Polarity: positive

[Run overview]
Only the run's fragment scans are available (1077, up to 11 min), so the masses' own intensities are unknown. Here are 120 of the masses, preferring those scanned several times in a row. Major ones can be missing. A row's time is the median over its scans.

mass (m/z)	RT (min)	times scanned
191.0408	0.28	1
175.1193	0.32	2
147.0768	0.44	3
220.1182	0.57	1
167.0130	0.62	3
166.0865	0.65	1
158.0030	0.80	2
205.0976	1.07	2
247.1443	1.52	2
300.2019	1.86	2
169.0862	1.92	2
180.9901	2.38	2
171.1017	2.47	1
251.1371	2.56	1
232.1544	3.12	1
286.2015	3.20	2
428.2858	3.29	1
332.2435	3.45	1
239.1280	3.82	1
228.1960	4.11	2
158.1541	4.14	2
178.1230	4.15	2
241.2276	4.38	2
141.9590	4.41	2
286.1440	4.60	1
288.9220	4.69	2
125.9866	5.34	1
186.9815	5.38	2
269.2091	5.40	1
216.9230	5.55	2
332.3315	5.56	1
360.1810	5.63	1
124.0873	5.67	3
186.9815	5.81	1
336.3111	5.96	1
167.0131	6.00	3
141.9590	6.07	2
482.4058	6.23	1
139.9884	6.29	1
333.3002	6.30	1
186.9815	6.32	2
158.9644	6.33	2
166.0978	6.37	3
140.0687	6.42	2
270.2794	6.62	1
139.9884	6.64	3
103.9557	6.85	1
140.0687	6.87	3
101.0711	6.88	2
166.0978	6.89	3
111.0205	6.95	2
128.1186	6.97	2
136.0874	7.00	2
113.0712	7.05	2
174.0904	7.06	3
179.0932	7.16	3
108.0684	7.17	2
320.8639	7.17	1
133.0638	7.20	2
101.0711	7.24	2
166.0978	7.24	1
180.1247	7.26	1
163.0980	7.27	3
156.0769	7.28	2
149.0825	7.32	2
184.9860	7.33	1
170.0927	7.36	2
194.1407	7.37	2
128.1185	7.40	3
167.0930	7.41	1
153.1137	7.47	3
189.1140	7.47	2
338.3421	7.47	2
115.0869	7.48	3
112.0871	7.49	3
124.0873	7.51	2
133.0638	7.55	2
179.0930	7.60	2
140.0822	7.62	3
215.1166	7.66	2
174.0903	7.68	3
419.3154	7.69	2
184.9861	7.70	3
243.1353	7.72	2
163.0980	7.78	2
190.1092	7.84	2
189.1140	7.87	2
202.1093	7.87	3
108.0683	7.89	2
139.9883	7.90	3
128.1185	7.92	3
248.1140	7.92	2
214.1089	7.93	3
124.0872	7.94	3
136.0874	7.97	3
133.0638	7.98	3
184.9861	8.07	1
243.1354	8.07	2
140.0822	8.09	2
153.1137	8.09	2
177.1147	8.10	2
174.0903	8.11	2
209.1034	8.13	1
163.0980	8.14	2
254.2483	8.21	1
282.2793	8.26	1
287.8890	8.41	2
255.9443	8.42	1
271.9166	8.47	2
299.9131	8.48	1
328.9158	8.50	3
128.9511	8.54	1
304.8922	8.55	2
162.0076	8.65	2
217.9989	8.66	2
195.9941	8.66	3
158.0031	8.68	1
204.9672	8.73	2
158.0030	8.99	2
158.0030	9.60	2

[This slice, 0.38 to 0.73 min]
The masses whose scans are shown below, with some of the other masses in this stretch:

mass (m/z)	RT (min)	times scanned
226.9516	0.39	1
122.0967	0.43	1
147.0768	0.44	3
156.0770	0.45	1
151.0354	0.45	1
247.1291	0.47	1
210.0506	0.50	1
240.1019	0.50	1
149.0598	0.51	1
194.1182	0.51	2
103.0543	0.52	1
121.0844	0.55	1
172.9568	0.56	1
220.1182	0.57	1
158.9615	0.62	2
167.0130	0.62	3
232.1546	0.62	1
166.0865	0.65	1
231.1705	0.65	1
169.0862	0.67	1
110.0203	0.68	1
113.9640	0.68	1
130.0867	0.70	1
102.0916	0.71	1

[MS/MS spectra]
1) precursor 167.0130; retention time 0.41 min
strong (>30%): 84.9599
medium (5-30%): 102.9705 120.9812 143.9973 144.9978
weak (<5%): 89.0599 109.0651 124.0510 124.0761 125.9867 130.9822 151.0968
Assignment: Likely inorganic or metal-containing ion. Estimated probability 0.80.

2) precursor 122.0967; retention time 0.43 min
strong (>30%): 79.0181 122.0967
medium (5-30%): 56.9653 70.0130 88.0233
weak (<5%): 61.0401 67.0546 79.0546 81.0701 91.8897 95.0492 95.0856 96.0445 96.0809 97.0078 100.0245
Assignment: Ion formula probably C8H12N+. A better scan would help confirm this.

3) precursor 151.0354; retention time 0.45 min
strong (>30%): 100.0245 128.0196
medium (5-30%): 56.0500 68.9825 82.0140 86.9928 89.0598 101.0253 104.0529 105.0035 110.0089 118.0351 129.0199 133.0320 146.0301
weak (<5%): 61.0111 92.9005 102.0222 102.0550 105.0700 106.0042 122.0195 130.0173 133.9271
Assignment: Likely magnesium adduct ion: MgC5H7N2O2+. Estimated probability 0.79.

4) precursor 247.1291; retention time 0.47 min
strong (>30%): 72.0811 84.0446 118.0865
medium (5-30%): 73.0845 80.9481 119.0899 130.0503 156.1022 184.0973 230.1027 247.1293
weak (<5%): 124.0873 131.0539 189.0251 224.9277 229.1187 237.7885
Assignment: [M+H]+ of C10H18N2O5, probably gamma-glutamylvaline, CC(C)C(NC(=O)CCC(N)C(=O)O)C(=O)O. Estimated probability 0.70. Class: Carboxylic acids and derivatives.
Structure candidates for C10H18N2O5 [M+H]+, most likely first:
  gamma-glutamylvaline, CC(C)C(NC(=O)CCC(N)C(=O)O)C(=O)O (0.70)
  2-amino-5-[[(1S)-1-carboxybutyl]amino]-5-oxopentanoic acid, CCCC(NC(=O)CCC(N)C(=O)O)C(=O)O (0.04)
  not listed (0.26)
Assigned peaks:
  m/z 247.1293 C10H19N2O5+ (precursor)
  m/z 230.1027 C10H16NO5+ (loss of NH3)
  m/z 184.0973 C9H14NO3+ (loss of CH5NO2)
  m/z 156.1022 C8H14NO2+ (loss of C2H5NO3)
  m/z 130.0503 C5H8NO3+ (*C(=O)CCC(N)C(=O)O)
  m/z 118.0865 C5H12NO2+ (*NC(C(=O)O)C(C)C)
  m/z 84.0446 C4H6NO+
  m/z 72.0811 C4H10N+ valine immonium

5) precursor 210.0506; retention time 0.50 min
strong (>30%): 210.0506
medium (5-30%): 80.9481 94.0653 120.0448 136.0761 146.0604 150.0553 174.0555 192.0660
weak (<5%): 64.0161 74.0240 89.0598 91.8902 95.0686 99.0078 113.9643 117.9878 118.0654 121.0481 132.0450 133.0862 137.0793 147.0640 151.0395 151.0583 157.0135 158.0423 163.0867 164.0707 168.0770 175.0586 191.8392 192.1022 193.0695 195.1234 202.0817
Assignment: By mass alone: 99.0078 C4H3O3+, 89.0598 C4H9O2+, 74.0240 C2H4NO2+. Formula: undetermined. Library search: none.

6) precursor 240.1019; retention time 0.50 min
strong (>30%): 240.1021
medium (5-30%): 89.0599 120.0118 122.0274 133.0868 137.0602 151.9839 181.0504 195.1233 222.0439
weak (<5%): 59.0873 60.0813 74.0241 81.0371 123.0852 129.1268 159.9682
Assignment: By mass alone: 137.0602 C8H9O2+, 133.0868 C6H13O3+, 89.0599 C4H9O2+, 74.0241 C2H4NO2+, 60.0813 C3H10N+. Formula: undetermined. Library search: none.

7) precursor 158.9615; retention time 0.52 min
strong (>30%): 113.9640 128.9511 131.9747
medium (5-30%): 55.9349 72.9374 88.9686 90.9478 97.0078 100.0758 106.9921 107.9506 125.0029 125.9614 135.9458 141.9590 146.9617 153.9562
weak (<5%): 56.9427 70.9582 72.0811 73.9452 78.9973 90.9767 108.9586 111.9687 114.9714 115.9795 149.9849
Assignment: Likely salt cluster ion. Estimated probability 0.80.

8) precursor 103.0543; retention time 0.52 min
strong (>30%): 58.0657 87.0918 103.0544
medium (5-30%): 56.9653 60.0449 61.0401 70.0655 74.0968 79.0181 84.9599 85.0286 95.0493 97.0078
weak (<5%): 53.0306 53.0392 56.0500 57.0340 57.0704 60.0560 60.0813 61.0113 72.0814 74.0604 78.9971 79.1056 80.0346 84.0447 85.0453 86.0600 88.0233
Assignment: By mass alone: 53.0392 C4H5+. Formula: undetermined. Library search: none.

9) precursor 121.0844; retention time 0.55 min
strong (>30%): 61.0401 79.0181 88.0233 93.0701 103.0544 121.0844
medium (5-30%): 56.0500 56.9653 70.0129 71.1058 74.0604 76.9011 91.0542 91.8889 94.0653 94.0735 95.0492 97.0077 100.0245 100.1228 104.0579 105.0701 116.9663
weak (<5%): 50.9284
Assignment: Ion formula probably C8H10N+. The selected precursor is its M+1 isotope peak.

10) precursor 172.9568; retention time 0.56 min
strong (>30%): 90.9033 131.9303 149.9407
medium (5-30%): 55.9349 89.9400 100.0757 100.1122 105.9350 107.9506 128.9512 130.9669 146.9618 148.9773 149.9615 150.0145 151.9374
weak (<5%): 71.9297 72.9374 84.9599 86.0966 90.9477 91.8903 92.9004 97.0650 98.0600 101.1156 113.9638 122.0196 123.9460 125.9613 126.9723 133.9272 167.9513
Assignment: Likely inorganic or metal-containing ion. Estimated probability 0.80.

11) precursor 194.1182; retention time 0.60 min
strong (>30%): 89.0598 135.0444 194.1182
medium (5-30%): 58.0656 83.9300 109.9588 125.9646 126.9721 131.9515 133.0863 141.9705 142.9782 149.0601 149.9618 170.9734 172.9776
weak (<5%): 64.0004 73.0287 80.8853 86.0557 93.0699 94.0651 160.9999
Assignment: Ion formula probably C11H16NO2+. Estimated probability 0.66.
Structure candidates for C11H16NO2 [M]+, most likely first:
  (3-carboxyphenyl)methyl-trimethylazanium, C[N+](C)(C)Cc1cccc(C(=O)O)c1 (0.47)
  (4-carboxyphenyl)methyl-trimethylazanium, C[N+](C)(C)Cc1ccc(C(=O)O)cc1 (0.05)
  not listed (0.48)
Assigned peaks:
  m/z 194.1182 C11H16NO2+ (precursor)
  m/z 149.0601 C9H9O2+ (loss of C2H7N)
  m/z 135.0444 C8H7O2+ (loss of C3H9N)
  m/z 94.0651 C6H8N+
  m/z 93.0699 C7H9+
  m/z 73.0287 C3H5O2+
  m/z 58.0656 C3H8N+

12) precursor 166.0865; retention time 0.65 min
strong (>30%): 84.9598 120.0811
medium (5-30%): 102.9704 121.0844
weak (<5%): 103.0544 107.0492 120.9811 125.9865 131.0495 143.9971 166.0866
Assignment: [M+H]+ of C9H11NO2, probably Phenylalanine, NC(Cc1ccccc1)C(=O)O. Estimated probability 0.84.
Structure candidates for C9H11NO2 [M+H]+, most likely first:
  Phenylalanine, NC(Cc1ccccc1)C(=O)O (0.84)
  not listed (0.16)
Assigned peaks:
  m/z 166.0866 C9H12NO2+ (precursor)
  m/z 120.0811 C8H10N+ phenylalanine immonium

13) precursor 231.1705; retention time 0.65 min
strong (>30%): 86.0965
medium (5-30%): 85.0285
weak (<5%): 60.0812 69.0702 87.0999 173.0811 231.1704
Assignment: Ion C11H23N2O3+, likely [M+H]+ of C11H22N2O3; structure open. Estimated probability 0.95. Class: Carboxylic acids and derivatives.
Structure candidates for C11H22N2O3 [M+H]+, most likely first:
  H-Ile-Val-OH, CCC(C)C(N)C(=O)NC(C(=O)O)C(C)C (0.11)
  Leucylvaline, CC(C)CC(N)C(=O)NC(C(=O)O)C(C)C (0.05)
  not listed (0.84)
Assigned peaks:
  m/z 231.1704 C11H23N2O3+ (precursor)
  m/z 86.0965 C5H12N+
  m/z 85.0285 C4H5O2+
  m/z 69.0702 C5H9+

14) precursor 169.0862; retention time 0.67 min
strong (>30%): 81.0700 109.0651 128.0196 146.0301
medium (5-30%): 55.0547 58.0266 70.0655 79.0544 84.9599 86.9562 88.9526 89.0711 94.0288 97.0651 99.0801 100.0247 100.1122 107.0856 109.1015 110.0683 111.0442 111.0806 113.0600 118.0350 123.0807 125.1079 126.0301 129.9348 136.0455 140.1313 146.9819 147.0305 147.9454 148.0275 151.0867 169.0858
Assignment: Ion C9H13O3+, likely [M+H]+ of C9H12O3; structure open. Estimated probability 0.87.
Structure candidates for C9H12O3 [M+H]+, most likely first:
  3,5-dimethyl-5-(2-oxopropyl)furan-2-one, CC(=O)CC1(C)C=C(C)C(=O)O1 (0.18)
  3-methyl-2-(3-oxobutyl)-2H-furan-5-one, CC(=O)CCC1OC(=O)C=C1C (0.08)
  CC(=O)CCC1=C(C)COC1=O (in silico) (0.07)
  CC(=O)CC1OC(=O)C(C)=C1C (in silico) (0.03)
  not listed (0.64)
Assigned peaks:
  m/z 169.0858 C9H13O3+ (precursor)
  m/z 123.0807 C8H11O+ (loss of CH2O2)
  m/z 113.0600 C6H9O2+ (loss of C3H4O)
  m/z 111.0806 C7H11O+ (loss of C2H2O2)
  m/z 111.0442 C6H7O2+ (loss of C3H6O)
  m/z 109.0651 C7H9O+ (loss of C2H4O2)
  m/z 107.0856 C8H11+ (loss of CH2O3)
  m/z 99.0801 C6H11O+ (loss of C3H2O2)
  m/z 97.0651 C6H9O+ (loss of C3H4O2)
  m/z 81.0700 C6H9+ (loss of C3H4O3)
  m/z 79.0544 C6H7+ (loss of C3H6O3)
  m/z 55.0547 C4H7+

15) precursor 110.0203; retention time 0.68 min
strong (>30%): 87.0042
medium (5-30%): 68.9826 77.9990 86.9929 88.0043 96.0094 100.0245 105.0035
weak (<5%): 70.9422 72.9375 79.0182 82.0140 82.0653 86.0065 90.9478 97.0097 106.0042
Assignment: Likely inorganic or metal-containing ion. Estimated probability 0.65.

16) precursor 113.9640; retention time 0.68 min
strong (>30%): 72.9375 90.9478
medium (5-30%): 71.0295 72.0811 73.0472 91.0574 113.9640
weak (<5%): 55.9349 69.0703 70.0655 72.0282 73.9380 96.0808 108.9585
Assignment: Likely iron adduct ion: FeC2H4NO+. Estimated probability 0.97.

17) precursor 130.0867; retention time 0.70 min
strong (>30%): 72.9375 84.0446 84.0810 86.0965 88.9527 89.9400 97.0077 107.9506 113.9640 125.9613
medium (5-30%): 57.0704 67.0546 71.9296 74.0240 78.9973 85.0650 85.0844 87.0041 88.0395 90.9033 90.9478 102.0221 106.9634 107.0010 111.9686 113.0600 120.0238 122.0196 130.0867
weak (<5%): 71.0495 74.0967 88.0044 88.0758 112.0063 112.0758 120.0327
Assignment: Ion C6H12NO2+, likely [M+H]+ of C6H11NO2; structure open. Some main peaks are unassigned, so the spectrum may be mixed.

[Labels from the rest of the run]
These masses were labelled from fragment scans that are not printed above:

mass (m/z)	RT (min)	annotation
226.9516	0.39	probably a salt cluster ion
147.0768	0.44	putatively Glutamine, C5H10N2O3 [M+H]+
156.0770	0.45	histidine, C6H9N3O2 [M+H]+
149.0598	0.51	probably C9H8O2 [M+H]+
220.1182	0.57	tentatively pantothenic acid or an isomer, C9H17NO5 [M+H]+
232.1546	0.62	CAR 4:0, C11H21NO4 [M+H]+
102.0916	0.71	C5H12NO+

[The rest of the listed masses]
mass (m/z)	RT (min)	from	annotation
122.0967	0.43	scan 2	tentatively C8H12N+
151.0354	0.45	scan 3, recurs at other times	probably a magnesium adduct ion (perhaps background, or a peak's tail)
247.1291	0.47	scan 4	likely gamma-glutamylvaline, C10H18N2O5 [M+H]+
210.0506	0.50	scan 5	unlabelled
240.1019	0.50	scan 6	unlabelled
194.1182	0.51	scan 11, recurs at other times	tentatively C11H16NO2+ (perhaps background, or a peak's tail)
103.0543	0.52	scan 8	unlabelled
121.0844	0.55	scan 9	perhaps an isotope peak of C8H10N+
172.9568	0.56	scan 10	probably an inorganic or metal-containing ion
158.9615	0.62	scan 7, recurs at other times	probably a salt cluster ion (perhaps background, or a peak's tail)
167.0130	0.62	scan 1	probably an inorganic or metal-containing ion
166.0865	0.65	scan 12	likely Phenylalanine, C9H11NO2 [M+H]+
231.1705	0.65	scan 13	probably C11H22N2O3 [M+H]+
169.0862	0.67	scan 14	probably C9H12O3 [M+H]+
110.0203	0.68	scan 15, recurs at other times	probably an inorganic or metal-containing ion (perhaps background, or a peak's tail)
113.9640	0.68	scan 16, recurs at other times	probably an iron adduct ion (perhaps background, or a peak's tail)
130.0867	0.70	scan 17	probably C6H11NO2 [M+H]+ (the spectrum may be mixed)